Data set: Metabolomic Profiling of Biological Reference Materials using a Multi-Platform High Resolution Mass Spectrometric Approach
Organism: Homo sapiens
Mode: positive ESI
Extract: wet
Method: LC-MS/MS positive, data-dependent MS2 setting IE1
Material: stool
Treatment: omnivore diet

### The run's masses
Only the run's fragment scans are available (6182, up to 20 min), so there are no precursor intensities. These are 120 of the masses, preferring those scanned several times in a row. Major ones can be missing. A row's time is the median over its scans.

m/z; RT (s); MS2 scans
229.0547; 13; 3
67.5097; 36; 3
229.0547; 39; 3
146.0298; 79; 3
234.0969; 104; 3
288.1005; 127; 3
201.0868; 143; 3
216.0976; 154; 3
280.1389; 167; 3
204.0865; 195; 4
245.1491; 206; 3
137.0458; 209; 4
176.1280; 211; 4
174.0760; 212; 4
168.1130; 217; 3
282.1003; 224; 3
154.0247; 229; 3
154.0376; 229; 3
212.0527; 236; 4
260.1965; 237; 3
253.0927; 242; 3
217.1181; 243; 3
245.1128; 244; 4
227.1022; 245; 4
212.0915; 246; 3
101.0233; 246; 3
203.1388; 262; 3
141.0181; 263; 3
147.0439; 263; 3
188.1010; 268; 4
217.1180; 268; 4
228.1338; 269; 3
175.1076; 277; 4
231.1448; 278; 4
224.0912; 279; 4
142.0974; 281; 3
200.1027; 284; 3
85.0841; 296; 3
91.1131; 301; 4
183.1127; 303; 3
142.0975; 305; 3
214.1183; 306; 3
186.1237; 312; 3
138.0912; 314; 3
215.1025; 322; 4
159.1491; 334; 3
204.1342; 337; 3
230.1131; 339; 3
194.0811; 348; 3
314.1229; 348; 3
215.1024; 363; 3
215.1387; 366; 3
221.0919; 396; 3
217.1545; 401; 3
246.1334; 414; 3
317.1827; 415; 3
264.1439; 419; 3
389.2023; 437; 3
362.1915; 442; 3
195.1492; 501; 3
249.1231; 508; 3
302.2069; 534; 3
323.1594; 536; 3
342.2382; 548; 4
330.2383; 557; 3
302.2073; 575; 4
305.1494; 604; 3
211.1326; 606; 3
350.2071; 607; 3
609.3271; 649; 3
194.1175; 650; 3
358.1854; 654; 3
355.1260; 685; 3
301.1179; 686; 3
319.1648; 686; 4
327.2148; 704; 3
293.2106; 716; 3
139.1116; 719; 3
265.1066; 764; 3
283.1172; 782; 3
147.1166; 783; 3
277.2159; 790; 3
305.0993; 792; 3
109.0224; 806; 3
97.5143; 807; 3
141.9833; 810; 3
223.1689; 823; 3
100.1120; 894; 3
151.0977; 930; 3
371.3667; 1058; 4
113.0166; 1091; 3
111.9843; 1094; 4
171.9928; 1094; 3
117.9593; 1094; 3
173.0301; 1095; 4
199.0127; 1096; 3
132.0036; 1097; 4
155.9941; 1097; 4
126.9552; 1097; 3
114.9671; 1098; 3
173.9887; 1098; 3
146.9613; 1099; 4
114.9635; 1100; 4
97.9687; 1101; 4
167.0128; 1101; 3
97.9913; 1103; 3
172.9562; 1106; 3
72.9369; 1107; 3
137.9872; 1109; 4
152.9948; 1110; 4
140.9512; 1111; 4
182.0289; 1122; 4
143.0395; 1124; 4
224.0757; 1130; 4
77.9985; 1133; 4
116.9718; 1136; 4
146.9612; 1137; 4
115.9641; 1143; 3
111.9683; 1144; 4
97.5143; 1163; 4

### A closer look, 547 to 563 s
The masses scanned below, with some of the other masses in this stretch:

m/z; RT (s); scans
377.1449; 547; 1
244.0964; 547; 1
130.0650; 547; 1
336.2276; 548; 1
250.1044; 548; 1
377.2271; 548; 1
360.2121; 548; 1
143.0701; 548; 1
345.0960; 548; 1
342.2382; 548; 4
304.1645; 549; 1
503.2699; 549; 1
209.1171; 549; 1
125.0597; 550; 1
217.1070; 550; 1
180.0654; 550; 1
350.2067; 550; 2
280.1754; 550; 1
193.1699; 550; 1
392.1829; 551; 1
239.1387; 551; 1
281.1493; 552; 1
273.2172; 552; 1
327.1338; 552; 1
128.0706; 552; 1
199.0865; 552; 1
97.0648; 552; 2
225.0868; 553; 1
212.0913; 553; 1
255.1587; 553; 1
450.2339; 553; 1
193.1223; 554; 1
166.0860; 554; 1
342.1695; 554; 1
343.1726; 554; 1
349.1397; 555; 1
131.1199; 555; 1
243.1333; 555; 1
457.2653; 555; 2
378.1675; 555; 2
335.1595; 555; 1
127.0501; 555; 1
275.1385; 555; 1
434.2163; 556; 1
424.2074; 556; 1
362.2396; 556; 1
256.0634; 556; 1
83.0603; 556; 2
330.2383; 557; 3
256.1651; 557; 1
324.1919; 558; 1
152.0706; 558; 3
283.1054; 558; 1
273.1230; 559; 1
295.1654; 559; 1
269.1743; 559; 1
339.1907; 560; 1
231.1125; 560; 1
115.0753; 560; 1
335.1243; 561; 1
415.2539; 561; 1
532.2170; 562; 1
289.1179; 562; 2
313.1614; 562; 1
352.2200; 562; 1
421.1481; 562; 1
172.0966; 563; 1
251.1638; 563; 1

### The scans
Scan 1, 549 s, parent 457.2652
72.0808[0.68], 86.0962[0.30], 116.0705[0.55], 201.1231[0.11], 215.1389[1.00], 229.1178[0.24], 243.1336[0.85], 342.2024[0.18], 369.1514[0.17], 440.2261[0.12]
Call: Likely formula C21H36N4O7 ([M+H]+, ion C21H37N4O7+). Confidence 0.87. Class: Carboxylic acids and derivatives.
Peak formulas, by exact mass:
  72.0808 C4H10N+
  86.0962 C5H12N+
  116.0705 C5H10NO2+
  201.1231 C9H17N2O3+
  215.1389 C10H19N2O3+
  229.1178 C10H17N2O4+
  243.1336 C11H19N2O4+
  342.2024 C16H28N3O5+
Candidates for C21H36N4O7 [M+H]+, with the chance of each:
  CCC(C)C(NC(=O)C(N)CCC(=O)O)C(=O)NC(C(=O)N1CCCC1C(=O)O)C(C)C (in silico) (0.08)
  CC(C)CC(NC(=O)C(N)CCC(=O)O)C(=O)NC(C(=O)N1CCCC1C(=O)O)C(C)C (in silico) (0.06)
  not listed (0.86)

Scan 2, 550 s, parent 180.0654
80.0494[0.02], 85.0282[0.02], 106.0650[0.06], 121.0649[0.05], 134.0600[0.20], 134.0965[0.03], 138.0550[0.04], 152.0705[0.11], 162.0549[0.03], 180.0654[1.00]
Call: Ion formula C9H10NO3+; adduct and structure open. Confidence 0.99.
Peak formulas, by exact mass:
  80.0494 C5H6N+
  85.0282 C4H5O2+ loss of C5H5NO
  106.0650 C7H8N+ loss of C2H2O3
  121.0649 C8H9O+ loss of CHNO2
  134.0600 C8H8NO+ loss of CH2O2
  138.0550 C7H8NO2+ loss of C2H2O
  152.0705 C8H10NO2+ loss of CO
  162.0549 C9H8NO2+ loss of H2O
  180.0654 C9H10NO3+ precursor

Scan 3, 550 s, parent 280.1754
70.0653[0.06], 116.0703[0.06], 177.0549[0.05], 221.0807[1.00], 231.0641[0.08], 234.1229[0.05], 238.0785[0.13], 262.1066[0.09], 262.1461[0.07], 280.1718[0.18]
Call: Ion formula probably C12H26NO6+. The call may need more than this one scan. Some main peaks are unassigned, so the spectrum may be mixed.

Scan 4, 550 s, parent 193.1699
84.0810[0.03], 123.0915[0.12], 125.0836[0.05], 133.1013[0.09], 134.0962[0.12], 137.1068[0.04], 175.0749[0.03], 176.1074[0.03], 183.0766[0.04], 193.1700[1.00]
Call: Ion formula C12H21N2+; adduct and structure open. Confidence 0.97.
Peak formulas, by exact mass:
  84.0810 C5H10N+
  123.0915 C7H11N2+ loss of C5H10
  133.1013 C10H13+ loss of C2H8N2
  134.0962 C9H12N+ loss of C3H9N
  137.1068 C8H13N2+ loss of C4H8
  193.1700 C12H21N2+ precursor

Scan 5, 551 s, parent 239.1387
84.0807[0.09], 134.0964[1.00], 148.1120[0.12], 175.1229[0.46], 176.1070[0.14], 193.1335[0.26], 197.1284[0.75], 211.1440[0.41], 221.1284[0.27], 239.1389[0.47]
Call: Likely formula C12H18N2O3 ([M+H]+, ion C12H19N2O3+). Confidence 0.96. Class: Carboxylic acids and derivatives.
Peak formulas, by exact mass:
  84.0807 C5H10N+
  134.0964 C9H12N+
  148.1120 C10H14N+ loss of C2H5NO3
  175.1229 C11H15N2+ loss of CH2O2 + H2O
  176.1070 C11H14NO+ loss of CH5NO2
  193.1335 C11H17N2O+ loss of CH2O2
  197.1284 C10H17N2O2+ loss of C2H2O
  211.1440 C11H19N2O2+ loss of CO
  221.1284 C12H17N2O2+ loss of H2O
  239.1389 C12H19N2O3+ precursor
Candidates for C12H18N2O3 [M+H]+, with the chance of each:
  CC(=O)NC(CCCCn1cccc1)C(=O)O (in silico) (0.13)
  CC(=O)c1cccn1CCCCC(N)C(=O)O (in silico) (0.06)
  not listed (0.81)

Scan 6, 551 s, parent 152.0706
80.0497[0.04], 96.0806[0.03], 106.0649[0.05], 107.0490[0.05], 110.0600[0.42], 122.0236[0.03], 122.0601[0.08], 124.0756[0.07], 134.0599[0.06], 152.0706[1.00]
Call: Ion formula C8H10NO2+; adduct and structure open. Confidence 1.00.
Peak formulas, by exact mass:
  80.0497 C5H6N+ loss of C3H4O2
  96.0806 C6H10N+ loss of C2O2
  106.0649 C7H8N+ loss of CH2O2
  107.0490 C7H7O+ loss of CH3NO
  110.0600 C6H8NO+ loss of C2H2O
  122.0236 C6H4NO2+ loss of C2H6
  122.0601 C7H8NO+ loss of CH2O
  124.0756 C7H10NO+ loss of CO
  134.0599 C8H8NO+ loss of H2O
  152.0706 C8H10NO2+ precursor

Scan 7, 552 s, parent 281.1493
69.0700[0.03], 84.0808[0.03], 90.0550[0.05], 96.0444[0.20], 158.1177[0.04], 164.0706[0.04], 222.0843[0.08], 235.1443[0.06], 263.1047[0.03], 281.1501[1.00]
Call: Likely formula C14H20N2O4 ([M+H]+, ion C14H21N2O4+). Confidence 0.76. Class: Carboxylic acids and derivatives. A better scan would help confirm this.
Peak formulas, by exact mass:
  69.0700 C5H9+
  84.0808 C5H10N+
  90.0550 C3H8NO2+
  96.0444 C5H6NO+
  158.1177 C8H16NO2+
  164.0706 C9H10NO2+
  235.1443 C13H19N2O2+ loss of CH2O2
  281.1501 C14H21N2O4+ precursor

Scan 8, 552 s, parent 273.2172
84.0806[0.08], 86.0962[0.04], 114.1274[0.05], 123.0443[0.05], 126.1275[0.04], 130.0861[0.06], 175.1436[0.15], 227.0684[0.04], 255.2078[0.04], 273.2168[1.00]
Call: Likely formula C14H28N2O3 ([M+H]+, ion C14H29N2O3+). Confidence 0.87.
Peak formulas, by exact mass:
  84.0806 C5H10N+
  86.0962 C5H12N+
  114.1274 C7H16N+
  123.0443 C7H7O2+
  126.1275 C8H16N+
  130.0861 C6H12NO2+
  175.1436 C8H19N2O2+ loss of C6H10O
  273.2168 C14H29N2O3+ precursor
Candidates for C14H28N2O3 [M+H]+, with the chance of each:
  N(6)-(Octanoyl)lysine, CCCCCCCC(=O)NCCCCC(N)C(=O)O (0.16)
  Lys-C8:0, CCCCCCCC(=O)NC(CCCCN)C(=O)O (0.04)
  not listed (0.80)

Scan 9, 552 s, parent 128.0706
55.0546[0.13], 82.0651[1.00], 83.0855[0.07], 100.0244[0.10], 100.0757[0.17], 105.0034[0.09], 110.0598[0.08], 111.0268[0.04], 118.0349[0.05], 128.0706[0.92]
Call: Ion formula C6H10NO2+; adduct and structure open. Confidence 1.00. Class: Carboxylic acids and derivatives.
Peak formulas, by exact mass:
  55.0546 C4H7+ loss of C2H3NO2
  82.0651 C5H8N+ loss of CH2O2
  100.0757 C5H10NO+ loss of CO
  110.0598 C6H8NO+ loss of H2O
  128.0706 C6H10NO2+ precursor

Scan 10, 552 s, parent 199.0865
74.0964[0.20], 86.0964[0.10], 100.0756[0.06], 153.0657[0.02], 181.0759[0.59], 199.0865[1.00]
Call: Likely formula C12H10N2O ([M+H]+, ion C12H11N2O+). Confidence 0.98.
Peak formulas, by exact mass:
  181.0759 C12H9N2+ loss of H2O
  199.0865 C12H11N2O+ precursor
Candidates for C12H10N2O [M+H]+, with the chance of each:
  OCc1nccc2c1[nH]c1ccccc12 (0.18)
  9H-pyrido[3,4-b]indol-3-ylmethanol, OCc1cc2c(cn1)[nH]c1ccccc12 (0.09)
  not listed (0.73)

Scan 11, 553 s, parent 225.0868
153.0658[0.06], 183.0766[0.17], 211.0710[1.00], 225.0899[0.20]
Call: Likely formula C10H12N2O4 ([M+H]+, ion C10H13N2O4+). Confidence 0.84.
Peak formulas, by exact mass:
  153.0658 C7H9N2O2+ loss of C3H4O2
  183.0766 C8H11N2O3+ loss of C2H2O
  211.0710 C9H11N2O4+ loss of CH2

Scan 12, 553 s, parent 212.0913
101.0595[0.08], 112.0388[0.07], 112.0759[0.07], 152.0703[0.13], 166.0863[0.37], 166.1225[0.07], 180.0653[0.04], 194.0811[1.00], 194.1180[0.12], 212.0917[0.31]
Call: Likely formula C10H13NO4 ([M+H]+, ion C10H14NO4+). Confidence 0.89.
Peak formulas, by exact mass:
  101.0595 C5H9O2+
  112.0388 C5H6NO2+
  112.0759 C6H10NO+
  152.0703 C8H10NO2+ loss of C2H4O2
  166.0863 C9H12NO2+ loss of CH2O2
  180.0653 C9H10NO3+ loss of CH4O
  194.0811 C10H12NO3+ loss of H2O
  212.0917 C10H14NO4+ precursor

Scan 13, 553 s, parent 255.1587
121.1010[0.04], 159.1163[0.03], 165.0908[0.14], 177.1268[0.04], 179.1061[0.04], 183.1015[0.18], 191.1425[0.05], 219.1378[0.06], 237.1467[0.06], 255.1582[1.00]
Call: Neutral losses: 2 H2O to 219.1378, CH2O2 + H2O to 191.1425. Fragments with one fitting formula: 121.1010 C9H13+. Formula: undetermined. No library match.

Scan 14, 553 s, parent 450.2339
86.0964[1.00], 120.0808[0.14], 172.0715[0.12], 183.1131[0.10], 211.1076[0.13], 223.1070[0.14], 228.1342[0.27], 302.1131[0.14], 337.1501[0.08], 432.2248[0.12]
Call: Likely formula C21H31N5O6 ([M+H]+, ion C21H32N5O6+). Confidence 0.94. Class: Polypeptides.
Peak formulas, by exact mass:
  86.0964 C5H12N+
  120.0808 C8H10N+
  172.0715 C6H10N3O3+
  183.1131 C9H15N2O2+
  211.1076 C10H15N2O3+
  223.1070 C11H15N2O3+
  228.1342 C10H18N3O3+
  302.1131 C15H16N3O4+
  337.1501 C15H21N4O5+
  432.2248 C21H30N5O5+ loss of H2O
Candidates for C21H31N5O6 [M+H]+, with the chance of each:
  CCC(C)C(N)C(=O)NC(CC(N)=O)C(=O)NCC(=O)NC(Cc1ccccc1)C(=O)O (in silico) (0.17)
  not listed (0.83)

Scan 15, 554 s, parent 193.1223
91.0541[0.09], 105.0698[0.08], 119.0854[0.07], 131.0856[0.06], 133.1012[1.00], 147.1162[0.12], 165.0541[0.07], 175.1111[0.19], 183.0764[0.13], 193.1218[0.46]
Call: Ion formula C12H17O2+; adduct and structure open. Confidence 1.00.
Peak formulas, by exact mass:
  91.0541 C7H7+
  105.0698 C8H9+ loss of C4H8O2
  119.0854 C9H11+ loss of C3H6O2
  131.0856 C10H11+ loss of C2H6O2
  133.1012 C10H13+ loss of C2H4O2
  147.1162 C11H15+ loss of CH2O2
  175.1111 C12H15O+ loss of H2O
  193.1218 C12H17O2+ precursor
Candidates for C12H16O2 [M+H]+, with the chance of each:
  CC(=O)OC1CC2CC1C1CC=CC21 (0.20)
  C=C(C)C1C=CC2(C)OC(=O)CC2C1 (0.06)
  not listed (0.74)

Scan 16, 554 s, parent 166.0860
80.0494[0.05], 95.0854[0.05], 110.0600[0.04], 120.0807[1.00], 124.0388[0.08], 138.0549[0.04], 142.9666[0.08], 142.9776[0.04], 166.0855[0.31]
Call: Ion formula C9H12NO2+; adduct and structure open. May be an in-source fragment. Confidence 1.00.
Peak formulas, by exact mass:
  80.0494 C5H6N+ loss of C4H6O2
  95.0854 C7H11+ loss of C2HNO2
  120.0807 C8H10N+ loss of CH2O2
  124.0388 C6H6NO2+ loss of C3H6
  166.0855 C9H12NO2+ precursor

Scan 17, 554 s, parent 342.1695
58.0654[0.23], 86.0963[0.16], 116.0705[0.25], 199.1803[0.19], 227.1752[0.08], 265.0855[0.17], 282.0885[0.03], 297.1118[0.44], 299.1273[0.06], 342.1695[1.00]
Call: Ion formula C20H24NO4+; adduct and structure open. Confidence 1.00. Class: Aporphines.
Peak formulas, by exact mass:
  58.0654 C3H8N+
  86.0963 C5H12N+
  116.0705 C5H10NO2+
  265.0855 C17H13O3+
  297.1118 C18H17O4+ loss of C2H7N
  299.1273 C18H19O4+ loss of C2H5N
  342.1695 C20H24NO4+ precursor

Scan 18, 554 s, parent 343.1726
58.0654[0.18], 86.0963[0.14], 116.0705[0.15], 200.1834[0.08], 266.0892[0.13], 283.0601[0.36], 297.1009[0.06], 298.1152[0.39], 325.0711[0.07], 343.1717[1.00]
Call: Ion formula C20H24NO4+; adduct and structure open. The selected precursor is its M+1 isotope peak.

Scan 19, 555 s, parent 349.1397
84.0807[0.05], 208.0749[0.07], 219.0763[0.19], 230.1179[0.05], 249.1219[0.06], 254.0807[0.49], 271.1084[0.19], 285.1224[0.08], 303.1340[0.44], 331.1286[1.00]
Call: Likely formula C17H20N2O6 ([M+H]+, ion C17H21N2O6+). Confidence 0.92.
Peak formulas, by exact mass:
  84.0807 C5H10N+
  208.0749 C14H10NO+
  219.0763 C11H11N2O3+
  230.1179 C14H16NO2+
  254.0807 C15H12NO3+
  271.1084 C15H15N2O3+ loss of C2H6O3
  285.1224 C16H17N2O3+ loss of CH2O2 + H2O
  303.1340 C16H19N2O4+ loss of CH2O2
  331.1286 C17H19N2O5+ loss of H2O

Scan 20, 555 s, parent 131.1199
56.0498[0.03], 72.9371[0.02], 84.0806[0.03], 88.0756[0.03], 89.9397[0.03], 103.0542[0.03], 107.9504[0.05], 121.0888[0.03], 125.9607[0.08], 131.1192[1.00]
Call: Fragments with one fitting formula: 56.0498 C3H6N+. Formula: undetermined. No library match.

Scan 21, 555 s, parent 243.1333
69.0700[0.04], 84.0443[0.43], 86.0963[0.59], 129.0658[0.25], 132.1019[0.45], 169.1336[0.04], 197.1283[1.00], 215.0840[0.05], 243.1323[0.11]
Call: Ion formula C11H19N2O4+; adduct and structure open. Confidence 1.00. Class: Carboxylic acids and derivatives.
Peak formulas, by exact mass:
  84.0443 C4H6NO+
  86.0963 C5H12N+
  129.0658 C5H9N2O2+
  132.1019 C6H14NO2+
  197.1283 C10H17N2O2+ loss of CH2O2
  243.1323 C11H19N2O4+ precursor

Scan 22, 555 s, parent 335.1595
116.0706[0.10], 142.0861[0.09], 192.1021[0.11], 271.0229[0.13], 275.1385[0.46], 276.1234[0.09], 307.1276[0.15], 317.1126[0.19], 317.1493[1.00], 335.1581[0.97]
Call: Likely formula C17H22N2O5 ([M+H]+, ion C17H23N2O5+). A better scan would help confirm this. Confidence 0.72.
Peak formulas, by exact mass:
  116.0706 C5H10NO2+
  142.0861 C7H12NO2+
  192.1021 C11H14NO2+
  275.1385 C15H19N2O3+ loss of C2H4O2
  276.1234 C15H18NO4+ loss of C2H5NO
  317.1493 C17H21N2O4+ loss of H2O
  335.1581 C17H23N2O5+ precursor

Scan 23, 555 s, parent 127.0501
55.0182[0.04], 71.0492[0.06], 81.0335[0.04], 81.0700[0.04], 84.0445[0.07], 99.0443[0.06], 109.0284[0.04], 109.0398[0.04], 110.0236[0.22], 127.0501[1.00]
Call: Likely Thymine, Cc1cnc(O)nc1O (C5H6N2O2, [M+H]+). Confidence 0.87. Class: Diazines.
Peak formulas, by exact mass:
  55.0182 C3H3O+ loss of C2H4N2O
  71.0492 C4H7O+ loss of CN2O
  84.0445 C4H6NO+ loss of HNCO
  109.0398 C5H5N2O+ loss of H2O
  110.0236 C5H4NO2+ loss of NH3
  127.0501 C5H7N2O2+ precursor
Candidates for C5H6N2O2 [M+H]+, with the chance of each:
  Thymine, Cc1cnc(O)nc1O (0.87)
  not listed (0.13)

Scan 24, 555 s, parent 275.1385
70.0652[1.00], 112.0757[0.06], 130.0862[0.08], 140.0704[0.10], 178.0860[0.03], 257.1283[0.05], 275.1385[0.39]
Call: Ion formula C15H19N2O3+; adduct and structure open. Confidence 0.98. Class: Carboxylic acids and derivatives.
Peak formulas, by exact mass:
  70.0652 C4H8N+
  112.0757 C6H10NO+
  130.0862 C6H12NO2+
  140.0704 C7H10NO2+
  257.1283 C15H17N2O2+ loss of H2O
  275.1385 C15H19N2O3+ precursor

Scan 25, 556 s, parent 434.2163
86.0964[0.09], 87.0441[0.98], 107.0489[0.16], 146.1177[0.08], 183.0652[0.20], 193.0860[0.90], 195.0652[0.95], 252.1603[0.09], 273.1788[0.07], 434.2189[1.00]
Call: Ion formula probably C23H32NO7+. Confidence 0.58.
Peak formulas, by exact mass:
  86.0964 C5H12N+
  87.0441 C4H7O2+
  107.0489 C7H7O+
  146.1177 C7H16NO2+
  183.0652 C9H11O4+
  193.0860 C11H13O3+
  195.0652 C10H11O4+
  434.2189 C23H32NO7+ precursor

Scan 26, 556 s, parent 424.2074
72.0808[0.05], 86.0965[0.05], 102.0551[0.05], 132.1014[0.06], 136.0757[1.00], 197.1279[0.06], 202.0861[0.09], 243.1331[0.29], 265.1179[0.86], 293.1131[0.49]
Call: Tentatively Tyr-Leu-Glu, CC(C)CC(NC(=O)C(N)Cc1ccc(O)cc1)C(=O)NC(CCC(=O)O)C(=O)O or a related isomer (C20H29N3O7, [M+H]+). Confidence 0.51.
Peak formulas, by exact mass:
  72.0808 C4H10N+
  86.0965 C5H12N+
  102.0551 C4H8NO2+
  132.1014 C6H14NO2+
  136.0757 C8H10NO+
  197.1279 C10H17N2O2+
  202.0861 C12H12NO2+
  243.1331 C11H19N2O4+
  265.1179 C13H17N2O4+
  293.1131 C14H17N2O5+

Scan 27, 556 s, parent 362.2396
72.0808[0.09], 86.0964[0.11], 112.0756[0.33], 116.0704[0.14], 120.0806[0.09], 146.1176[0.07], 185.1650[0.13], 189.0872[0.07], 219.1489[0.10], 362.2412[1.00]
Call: Fragments with one fitting formula: 146.1176 C7H16NO2+, 120.0806 C8H10N+, 116.0704 C5H10NO2+, 112.0756 C6H10NO+, 86.0964 C5H12N+, 72.0808 C4H10N+. Possible markers: 120.0806 (phenylalanine immonium), 86.0964 (leucine or isoleucine immonium). Formula: undetermined. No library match.

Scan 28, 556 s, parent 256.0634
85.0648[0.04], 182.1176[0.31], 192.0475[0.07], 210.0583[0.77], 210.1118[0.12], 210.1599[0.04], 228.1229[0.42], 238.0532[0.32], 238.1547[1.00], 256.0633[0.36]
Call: Neutral losses: H2O to 238.0532, CH2O2 to 210.0583. Formula: undetermined. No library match.

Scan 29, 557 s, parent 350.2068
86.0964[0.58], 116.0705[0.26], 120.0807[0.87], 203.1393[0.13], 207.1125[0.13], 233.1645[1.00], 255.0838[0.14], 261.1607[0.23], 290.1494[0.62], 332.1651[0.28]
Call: Likely formula C18H27N3O4 ([M+H]+, ion C18H28N3O4+). Confidence 0.76.
Peak formulas, by exact mass:
  86.0964 C5H12N+
  116.0705 C5H10NO2+
  120.0807 C8H10N+
  203.1393 C9H19N2O3+
  207.1125 C11H15N2O2+
  233.1645 C14H21N2O+
  290.1494 C15H20N3O3+ loss of C3H8O
Candidates for C18H27N3O4 [M+H]+, with the chance of each:
  Phe-Ile-Ala, CCC(C)C(NC(=O)C(N)Cc1ccccc1)C(=O)NC(C)C(=O)O (0.16)
  Phe-Leu-Ala, CC(C)CC(NC(=O)C(N)Cc1ccccc1)C(=O)NC(C)C(=O)O (0.08)
  Leu-Phe-Ala, CC(C)CC(N)C(=O)NC(Cc1ccccc1)C(=O)NC(C)C(=O)O (0.07)
  not listed (0.69)

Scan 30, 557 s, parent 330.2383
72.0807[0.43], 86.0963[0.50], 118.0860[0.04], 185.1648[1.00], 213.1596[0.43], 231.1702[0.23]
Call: Tentatively Ile-Val-Val, CCC(C)C(N)C(=O)NC(C(=O)NC(C(=O)O)C(C)C)C(C)C or a related isomer (C16H31N3O4, [M+H]+). Confidence 0.52. Class: Polypeptides.
Peak formulas, by exact mass:
  72.0807 C4H10N+
  86.0963 C5H12N+
  118.0860 C5H12NO2+
  185.1648 C10H21N2O+
  213.1596 C11H21N2O2+
  231.1702 C11H23N2O3+ loss of C5H9NO
Candidates for C16H31N3O4 [M+H]+, with the chance of each:
  Ile-Val-Val, CCC(C)C(N)C(=O)NC(C(=O)NC(C(=O)O)C(C)C)C(C)C (0.22)
  Leu-Val-Val, CC(C)CC(N)C(=O)NC(C(=O)NC(C(=O)O)C(C)C)C(C)C (0.19)
  Val-Leu-Val, CC(C)CC(NC(=O)C(N)C(C)C)C(=O)NC(C(=O)O)C(C)C (0.03)
  not listed (0.56)

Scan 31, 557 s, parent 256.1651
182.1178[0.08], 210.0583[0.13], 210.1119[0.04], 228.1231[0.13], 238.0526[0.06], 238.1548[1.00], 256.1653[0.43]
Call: Likely formula C12H21N3O3 ([M+H]+, ion C12H22N3O3+). Confidence 0.93. Class: Carboxylic acids and derivatives.
Peak formulas, by exact mass:
  182.1178 C10H16NO2+ loss of C2H6N2O
  238.1548 C12H20N3O2+ loss of H2O
  256.1653 C12H22N3O3+ precursor

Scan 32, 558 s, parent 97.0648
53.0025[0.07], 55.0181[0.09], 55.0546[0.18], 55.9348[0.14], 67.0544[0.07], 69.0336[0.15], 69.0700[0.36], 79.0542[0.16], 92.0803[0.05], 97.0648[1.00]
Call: Ion formula C6H9O+; adduct and structure open. Confidence 1.00.
Peak formulas, by exact mass:
  53.0025 C3HO+ loss of C3H8
  55.0181 C3H3O+ loss of C3H6
  55.0546 C4H7+ loss of C2H2O
  67.0544 C5H7+ loss of CH2O
  69.0336 C4H5O+ loss of C2H4
  69.0700 C5H9+ loss of CO
  79.0542 C6H7+ loss of H2O
  97.0648 C6H9O+ precursor

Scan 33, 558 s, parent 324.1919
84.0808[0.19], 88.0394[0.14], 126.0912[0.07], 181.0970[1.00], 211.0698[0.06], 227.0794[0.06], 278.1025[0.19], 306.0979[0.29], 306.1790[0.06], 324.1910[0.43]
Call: Likely formula C16H25N3O4 ([M+H]+, ion C16H26N3O4+). Confidence 0.70.
Peak formulas, by exact mass:
  84.0808 C5H10N+
  88.0394 C3H6NO2+
  126.0912 C7H12NO+
  181.0970 C9H13N2O2+
  324.1910 C16H26N3O4+ precursor
Candidates for C16H25N3O4 [M+H]+, with the chance of each:
  CC1CC(C(=O)O)CN(C(=O)NC2CC3CCCCN3C2=O)C1 (0.34)
  COCc1cc(CC2(NC3CCN(C(C)=O)CC3)COC2)no1 (0.05)
  CC(=O)N1CCC(NC2(Cc3cc(CCO)on3)COC2)CC1 (0.04)
  not listed (0.57)

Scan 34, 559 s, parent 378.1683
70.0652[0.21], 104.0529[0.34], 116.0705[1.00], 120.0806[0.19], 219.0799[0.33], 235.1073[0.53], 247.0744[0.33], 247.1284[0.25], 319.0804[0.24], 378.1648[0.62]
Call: Fragments with one fitting formula: 120.0806 C8H10N+, 116.0705 C5H10NO2+, 70.0652 C4H8N+. Possible markers: 120.0806 (phenylalanine immonium), 70.0652 (proline immonium). Formula: undetermined. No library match.

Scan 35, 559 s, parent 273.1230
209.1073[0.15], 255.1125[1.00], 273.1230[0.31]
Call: Tentatively 2-morpholin-4-yl-5-pyrrol-1-ylbenzoic acid, O=C(O)c1cc(-n2cccc2)ccc1N1CCOCC1 (C15H16N2O3, [M+H]+). Confidence 0.51.
Peak formulas, by exact mass:
  209.1073 C14H13N2+ loss of CH2O2 + H2O
  255.1125 C15H15N2O2+ loss of H2O
  273.1230 C15H17N2O3+ precursor
Candidates for C15H16N2O3 [M+H]+, with the chance of each:
  2-morpholin-4-yl-5-pyrrol-1-ylbenzoic acid, O=C(O)c1cc(-n2cccc2)ccc1N1CCOCC1 (0.51)
  not listed (0.49)

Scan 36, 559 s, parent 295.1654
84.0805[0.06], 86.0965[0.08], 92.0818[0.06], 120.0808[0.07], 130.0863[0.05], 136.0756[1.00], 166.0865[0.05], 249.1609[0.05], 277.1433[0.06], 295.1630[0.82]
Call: [M+H]+ of C15H22N2O4. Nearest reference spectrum H-Tyr-Leu-OH, CC(C)CC(NC(=O)C(N)Cc1ccc(O)cc1)C(=O)O; the fit is partial, so an isomer is as likely. Class: Organic acids and derivatives / Carboxylic acids and derivatives.
Peak formulas, by exact mass:
  84.0805 C5H10N+
  86.0965 C5H12N+
  120.0808 C8H10N+
  130.0863 C6H12NO2+
  136.0756 C8H10NO+
  166.0865 C9H12NO2+
  295.1630 C15H23N2O4+ precursor

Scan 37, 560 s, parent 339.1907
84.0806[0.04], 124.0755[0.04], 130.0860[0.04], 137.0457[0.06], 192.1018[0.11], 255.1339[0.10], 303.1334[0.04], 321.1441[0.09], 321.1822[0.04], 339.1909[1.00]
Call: Fragments with one fitting formula: 137.0457 C5H5N4O+, 130.0860 C6H12NO2+, 124.0755 C7H10NO+, 84.0806 C5H10N+. Possible markers: 84.0806 (lysine or pipecolate immonium). Formula: undetermined. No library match.

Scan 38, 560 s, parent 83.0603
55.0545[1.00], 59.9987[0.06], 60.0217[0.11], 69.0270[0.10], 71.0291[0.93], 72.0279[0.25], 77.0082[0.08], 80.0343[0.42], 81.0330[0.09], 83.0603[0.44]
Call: Likely formula C4H6N2 ([M+H]+, ion C4H7N2+).

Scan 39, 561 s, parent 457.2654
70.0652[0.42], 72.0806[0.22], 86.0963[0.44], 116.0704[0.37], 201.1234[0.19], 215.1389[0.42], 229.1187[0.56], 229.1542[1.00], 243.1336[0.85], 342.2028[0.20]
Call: Likely formula C21H36N4O7 ([M+H]+, ion C21H37N4O7+). Confidence 0.99.
Peak formulas, by exact mass:
  70.0652 C4H8N+
  72.0806 C4H10N+
  86.0963 C5H12N+
  116.0704 C5H10NO2+
  201.1234 C9H17N2O3+
  215.1389 C10H19N2O3+
  229.1187 C10H17N2O4+
  229.1542 C11H21N2O3+
  243.1336 C11H19N2O4+
  342.2028 C16H28N3O5+
Candidates for C21H36N4O7 [M+H]+, with the chance of each:
  CC(C)CC(NC(=O)C(CCC(=O)O)NC(=O)C(N)C(C)C)C(=O)N1CCCC1C(=O)O (in silico) (0.08)
  CCC(C)C(NC(=O)C(CCC(=O)O)NC(=O)C(N)C(C)C)C(=O)N1CCCC1C(=O)O (in silico) (0.06)
  not listed (0.86)

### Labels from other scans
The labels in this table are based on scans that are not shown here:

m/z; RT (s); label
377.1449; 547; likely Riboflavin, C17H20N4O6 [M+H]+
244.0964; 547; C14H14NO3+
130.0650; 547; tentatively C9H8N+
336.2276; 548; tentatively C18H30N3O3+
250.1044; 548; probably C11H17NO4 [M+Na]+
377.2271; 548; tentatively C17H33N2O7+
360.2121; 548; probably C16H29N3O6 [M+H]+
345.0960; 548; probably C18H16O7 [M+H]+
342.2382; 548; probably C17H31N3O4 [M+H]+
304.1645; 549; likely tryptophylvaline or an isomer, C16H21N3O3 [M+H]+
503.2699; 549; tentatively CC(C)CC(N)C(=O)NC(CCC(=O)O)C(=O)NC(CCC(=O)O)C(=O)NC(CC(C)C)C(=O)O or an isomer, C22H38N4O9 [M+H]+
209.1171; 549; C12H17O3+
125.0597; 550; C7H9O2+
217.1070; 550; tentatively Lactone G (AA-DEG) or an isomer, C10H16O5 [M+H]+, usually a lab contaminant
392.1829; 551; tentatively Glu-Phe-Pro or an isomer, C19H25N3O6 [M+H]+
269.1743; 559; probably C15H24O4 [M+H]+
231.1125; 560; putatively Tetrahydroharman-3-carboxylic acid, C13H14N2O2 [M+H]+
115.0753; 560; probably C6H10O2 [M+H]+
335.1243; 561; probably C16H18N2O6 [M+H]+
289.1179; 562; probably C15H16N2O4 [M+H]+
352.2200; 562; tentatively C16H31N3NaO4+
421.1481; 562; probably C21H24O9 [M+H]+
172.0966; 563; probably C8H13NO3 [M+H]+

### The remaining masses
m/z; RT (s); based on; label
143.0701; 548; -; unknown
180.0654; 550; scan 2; C9H10NO3+
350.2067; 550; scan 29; probably C18H27N3O4 [M+H]+
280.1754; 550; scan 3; tentatively C12H26NO6+ (the spectrum may be mixed)
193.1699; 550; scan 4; C12H21N2+
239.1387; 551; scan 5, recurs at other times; probably C12H18N2O3 [M+H]+ (perhaps background, or a peak's tail)
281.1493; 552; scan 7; probably C14H20N2O4 [M+H]+
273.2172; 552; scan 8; probably C14H28N2O3 [M+H]+
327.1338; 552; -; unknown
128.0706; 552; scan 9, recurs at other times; C6H10NO2+ (perhaps background, or a peak's tail)
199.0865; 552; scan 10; probably C12H10N2O [M+H]+
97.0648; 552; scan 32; C6H9O+
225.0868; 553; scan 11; probably C10H12N2O4 [M+H]+
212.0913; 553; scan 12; probably C10H13NO4 [M+H]+
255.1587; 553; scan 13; unknown
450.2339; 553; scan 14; probably C21H31N5O6 [M+H]+
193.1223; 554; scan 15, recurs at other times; C12H17O2+ (perhaps background, or a peak's tail)
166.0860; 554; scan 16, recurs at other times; C9H12NO2+ (perhaps background, or a peak's tail)
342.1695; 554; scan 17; C20H24NO4+
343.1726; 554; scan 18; perhaps an isotope peak of C20H24NO4+
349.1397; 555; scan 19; probably C17H20N2O6 [M+H]+
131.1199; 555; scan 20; unknown
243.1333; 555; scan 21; C11H19N2O4+
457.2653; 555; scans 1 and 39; probably C21H36N4O7 [M+H]+
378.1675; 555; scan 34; unknown
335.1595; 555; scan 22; probably C17H22N2O5 [M+H]+
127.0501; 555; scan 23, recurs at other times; likely Thymine, C5H6N2O2 [M+H]+ (perhaps background, or a peak's tail)
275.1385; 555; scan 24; C15H19N2O3+
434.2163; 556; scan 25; tentatively C23H32NO7+
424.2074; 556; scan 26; tentatively Tyr-Leu-Glu or an isomer, C20H29N3O7 [M+H]+
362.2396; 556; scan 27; unknown
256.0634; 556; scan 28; unknown
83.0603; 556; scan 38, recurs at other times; probably C4H6N2 [M+H]+ (perhaps background, or a peak's tail)
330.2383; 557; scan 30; tentatively Ile-Val-Val or an isomer, C16H31N3O4 [M+H]+
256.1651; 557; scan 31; probably C12H21N3O3 [M+H]+
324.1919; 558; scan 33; probably C16H25N3O4 [M+H]+
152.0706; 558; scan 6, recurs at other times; C8H10NO2+ (perhaps background, or a peak's tail)
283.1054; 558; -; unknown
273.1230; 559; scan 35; tentatively 2-morpholin-4-yl-5-pyrrol-1-ylbenzoic acid, C15H16N2O3 [M+H]+
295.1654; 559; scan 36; tentatively H-Tyr-Leu-OH or an isomer, C15H22N2O4 [M+H]+
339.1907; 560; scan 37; unknown
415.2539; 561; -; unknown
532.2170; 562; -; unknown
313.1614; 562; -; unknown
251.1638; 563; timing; probably [M+H-H2O]+ of the molecule that gives 269.1743 (C15H24O4)

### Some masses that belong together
- At 559 s, 2 masses probably come from one molecule, C15H24O4: 269.1743 [M+H]+ and 251.1638 [M+H-H2O]+.